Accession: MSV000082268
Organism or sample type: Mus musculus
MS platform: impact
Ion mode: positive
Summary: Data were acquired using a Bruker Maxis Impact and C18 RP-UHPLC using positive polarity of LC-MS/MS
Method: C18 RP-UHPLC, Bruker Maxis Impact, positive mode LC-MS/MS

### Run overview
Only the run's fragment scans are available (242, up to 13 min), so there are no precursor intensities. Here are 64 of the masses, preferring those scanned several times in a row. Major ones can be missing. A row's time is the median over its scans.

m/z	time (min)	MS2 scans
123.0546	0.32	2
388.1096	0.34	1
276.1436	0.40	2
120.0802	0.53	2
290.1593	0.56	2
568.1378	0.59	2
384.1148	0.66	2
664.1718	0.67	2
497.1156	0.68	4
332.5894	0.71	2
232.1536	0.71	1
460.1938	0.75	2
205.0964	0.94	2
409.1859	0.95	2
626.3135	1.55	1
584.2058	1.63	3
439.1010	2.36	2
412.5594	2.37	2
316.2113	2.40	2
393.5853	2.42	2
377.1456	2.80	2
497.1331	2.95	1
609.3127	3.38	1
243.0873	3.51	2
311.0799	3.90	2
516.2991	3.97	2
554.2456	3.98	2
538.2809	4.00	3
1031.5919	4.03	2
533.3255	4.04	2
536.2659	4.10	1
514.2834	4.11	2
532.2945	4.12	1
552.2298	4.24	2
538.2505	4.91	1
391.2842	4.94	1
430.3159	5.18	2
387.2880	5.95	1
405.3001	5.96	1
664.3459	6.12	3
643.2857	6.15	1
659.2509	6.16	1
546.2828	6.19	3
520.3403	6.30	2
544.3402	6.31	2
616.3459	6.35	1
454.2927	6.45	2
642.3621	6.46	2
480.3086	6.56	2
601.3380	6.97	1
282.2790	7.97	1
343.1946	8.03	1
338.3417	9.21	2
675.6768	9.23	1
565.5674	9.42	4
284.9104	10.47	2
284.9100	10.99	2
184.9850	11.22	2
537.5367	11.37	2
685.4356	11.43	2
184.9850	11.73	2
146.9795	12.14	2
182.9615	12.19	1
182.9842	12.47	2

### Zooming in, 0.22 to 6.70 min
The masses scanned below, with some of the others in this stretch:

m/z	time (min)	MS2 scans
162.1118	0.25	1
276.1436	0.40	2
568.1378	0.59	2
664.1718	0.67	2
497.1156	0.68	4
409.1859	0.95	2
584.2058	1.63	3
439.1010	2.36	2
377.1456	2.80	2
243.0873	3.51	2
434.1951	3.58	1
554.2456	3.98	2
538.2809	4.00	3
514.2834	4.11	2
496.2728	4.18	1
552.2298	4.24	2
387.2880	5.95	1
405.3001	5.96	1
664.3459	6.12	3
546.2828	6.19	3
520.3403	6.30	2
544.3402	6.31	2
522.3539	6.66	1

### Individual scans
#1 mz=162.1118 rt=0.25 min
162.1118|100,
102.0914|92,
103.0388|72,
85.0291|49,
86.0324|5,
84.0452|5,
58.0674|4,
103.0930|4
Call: Putatively Carnitine (C7H15NO3, [M+H]+): C[N+](C)(C)CC(O)CC(=O)[O-].
Peak formulas, by exact mass: 162.1118 C7H16NO3+ precursor; 103.0388 C4H7O3+ (loss of C3H9N); 102.0914 C5H12NO+ (loss of C2H4O2); 85.0291 C4H5O2+ acylcarnitine marker

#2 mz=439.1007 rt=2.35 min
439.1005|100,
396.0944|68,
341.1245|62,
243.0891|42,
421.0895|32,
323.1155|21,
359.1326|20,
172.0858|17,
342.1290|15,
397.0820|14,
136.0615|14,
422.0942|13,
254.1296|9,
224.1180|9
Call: Ion C17H20N4O8P+, likely [M+H]+ of C17H19N4O8P; structure open. Confidence 0.94.
Peak formulas, by exact mass: 439.1005 C17H20N4O8P+ precursor; 421.0895 C17H18N4O7P+ (loss of H2O); 396.0944 C16H19N3O7P+ (loss of HNCO); 359.1326 C17H19N4O5+ (loss of HPO3); 341.1245 C17H17N4O4+ (loss of H3PO4); 323.1155 C15H20N2O4P+ (loss of C2N2O4); 243.0891 C10H16N2O3P+ (loss of C7H4N2O5); 172.0858 C10H10N3+
Possible structures for C17H19N4O8P [M+H]+ (probability): Cc1cc2nc3c(O)nc(=O)nc-3n(CC(O)C(O)C3COP(=O)(O)O3)c2cc1C 14%; Cc1cc2nc3c(=O)[nH]c(=O)nc-3n(C=CC(O)C(O)COP(=O)(O)O)c2cc1C (in silico) 5%; Cc1cc2nc3c(=O)[nH]c(=O)nc-3n(CC(O)C3OP(=O)(O)OCC3O)c2cc1C (in silico) 3%; something else 78%

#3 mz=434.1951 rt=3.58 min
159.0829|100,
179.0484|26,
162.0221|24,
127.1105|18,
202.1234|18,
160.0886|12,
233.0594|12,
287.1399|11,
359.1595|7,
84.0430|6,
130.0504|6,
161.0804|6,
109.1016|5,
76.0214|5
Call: Ion C18H32N3O7S+, likely [M+H]+ of C18H31N3O7S; structure open. Confidence 0.96.
Peak formulas, by exact mass: 287.1399 C13H23N2O3S+ (loss of C5H9NO4); 162.0221 C5H8NO3S+; 161.0804 C7H13O4+; 159.0829 C8H15OS+; 130.0504 C5H8NO3+; 127.1105 C8H15O+; 109.1016 C8H13+; 76.0214 C2H6NS+
Possible structures for C18H31N3O7S [M+H]+ (probability): CCCCCC(=O)CCSCC(NC(=O)CCC(N)C(=O)O)C(=O)NCC(=O)O (in silico) 21%; something else 79%

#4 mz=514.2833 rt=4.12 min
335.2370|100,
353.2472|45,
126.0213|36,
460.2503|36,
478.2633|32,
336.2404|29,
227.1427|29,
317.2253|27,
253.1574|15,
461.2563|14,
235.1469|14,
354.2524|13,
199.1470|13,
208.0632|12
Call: Likely 7-oxo-taurodeoxycholate, CC(CCC(=O)NCCS(=O)(=O)O)C1CCC2C3C(=O)CC4CC(O)CCC4(C)C3CC(O)C12C (C26H43NO7S, [M+H]+). Confidence 0.70.
Peak formulas, by exact mass: 460.2503 C26H38NO4S+ (loss of 3 H2O); 353.2472 C24H33O2+; 335.2370 C24H31O+; 317.2253 C24H29+; 253.1574 C18H21O+; 235.1469 C18H19+; 227.1427 C16H19O+; 208.0632 C7H14NO4S+; 199.1470 C15H19+; 126.0213 C2H8NO3S+
Possible structures for C26H43NO7S [M+H]+ (probability): 7-oxo-taurodeoxycholate, CC(CCC(=O)NCCS(=O)(=O)O)C1CCC2C3C(=O)CC4CC(O)CCC4(C)C3CC(O)C12C 70%; something else 30%

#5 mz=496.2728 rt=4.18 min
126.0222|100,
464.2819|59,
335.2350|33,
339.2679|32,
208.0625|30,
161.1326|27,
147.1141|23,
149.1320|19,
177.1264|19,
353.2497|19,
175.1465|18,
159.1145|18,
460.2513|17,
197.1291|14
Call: Comes out with scan 4, and the two masses fit one molecule, C26H43NO7S, as [M+H]+ there and [M+H-H2O]+ here. The ion is then C26H42NO6S+.
Peak formulas, by exact mass: 353.2497 C21H37O2S+ (loss of C5H5NO4); 339.2679 C24H35O+ (loss of C2H7NO5S); 335.2350 C24H31O+; 208.0625 C7H14NO4S+; 177.1264 C12H17O+; 175.1465 C13H19+; 161.1326 C12H17+; 149.1320 C11H17+; 126.0222 C2H8NO3S+

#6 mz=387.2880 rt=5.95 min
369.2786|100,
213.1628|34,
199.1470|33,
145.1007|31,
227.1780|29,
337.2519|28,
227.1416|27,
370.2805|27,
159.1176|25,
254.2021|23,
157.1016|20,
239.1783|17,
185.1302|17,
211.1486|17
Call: Composition C25H39O3+; not identified further. Confidence 1.00. Likely class: Steroids and steroid derivatives.
Peak formulas, by exact mass: 369.2786 C25H37O2+ (loss of H2O); 337.2519 C24H33O+; 254.2021 C19H26+•; 239.1783 C18H23+ (loss of C7H16O3); 227.1780 C17H23+ (loss of C8H16O3); 227.1416 C16H19O+ (loss of C9H20O2); 213.1628 C16H21+ (loss of C9H18O3); 199.1470 C15H19+ (loss of C10H20O3); 145.1007 C11H13+

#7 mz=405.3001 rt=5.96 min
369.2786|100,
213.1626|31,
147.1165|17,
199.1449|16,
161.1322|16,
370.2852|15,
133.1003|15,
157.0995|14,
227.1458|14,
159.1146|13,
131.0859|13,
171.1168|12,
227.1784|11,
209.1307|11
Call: Composition C25H41O4+; not identified further. Confidence 1.00.
Peak formulas, by exact mass: 370.2852 C25H38O2+•; 369.2786 C25H37O2+ (loss of 2 H2O); 227.1784 C17H23+ (loss of C8H18O4); 213.1626 C16H21+ (loss of C9H20O4); 209.1307 C16H17+; 171.1168 C13H15+; 161.1322 C12H17+; 147.1165 C11H15+; 133.1003 C10H13+; 131.0859 C10H11+

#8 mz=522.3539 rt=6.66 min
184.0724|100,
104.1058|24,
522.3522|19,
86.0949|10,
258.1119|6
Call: Composition C26H53NO7P+; not identified further. Confidence 1.00.
Peak formulas, by exact mass: 522.3522 C26H53NO7P+ precursor; 184.0724 C5H15NO4P+; 104.1058 C5H14NO+

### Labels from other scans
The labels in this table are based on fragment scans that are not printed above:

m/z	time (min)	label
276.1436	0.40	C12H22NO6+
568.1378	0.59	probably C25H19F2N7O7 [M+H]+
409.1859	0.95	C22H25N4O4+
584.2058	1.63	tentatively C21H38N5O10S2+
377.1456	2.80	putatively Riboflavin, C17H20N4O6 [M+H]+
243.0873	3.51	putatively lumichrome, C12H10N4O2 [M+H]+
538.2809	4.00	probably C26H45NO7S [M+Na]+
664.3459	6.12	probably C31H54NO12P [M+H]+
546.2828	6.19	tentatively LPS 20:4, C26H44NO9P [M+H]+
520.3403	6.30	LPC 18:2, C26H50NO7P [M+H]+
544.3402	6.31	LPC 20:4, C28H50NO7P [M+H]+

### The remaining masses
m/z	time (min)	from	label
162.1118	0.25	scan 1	putatively Carnitine, C7H15NO3 [M+H]+
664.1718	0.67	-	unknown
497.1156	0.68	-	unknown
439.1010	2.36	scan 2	probably C17H19N4O8P [M+H]+
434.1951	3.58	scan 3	probably C18H31N3O7S [M+H]+
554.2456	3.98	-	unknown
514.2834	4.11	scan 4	likely 7-oxo-taurodeoxycholate, C26H43NO7S [M+H]+
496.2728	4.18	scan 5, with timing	probably [M+H-H2O]+ of the molecule that gives 514.2834 (likely 7-oxo-taurodeoxycholate)
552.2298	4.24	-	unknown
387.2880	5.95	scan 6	C25H39O3+
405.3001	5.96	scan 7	C25H41O4+
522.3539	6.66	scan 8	C26H53NO7P+

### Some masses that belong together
- At 4.11 min, 2 masses probably come from one molecule, likely 7-oxo-taurodeoxycholate (C26H43NO7S): 514.2834 [M+H]+ and 496.2728 [M+H-H2O]+.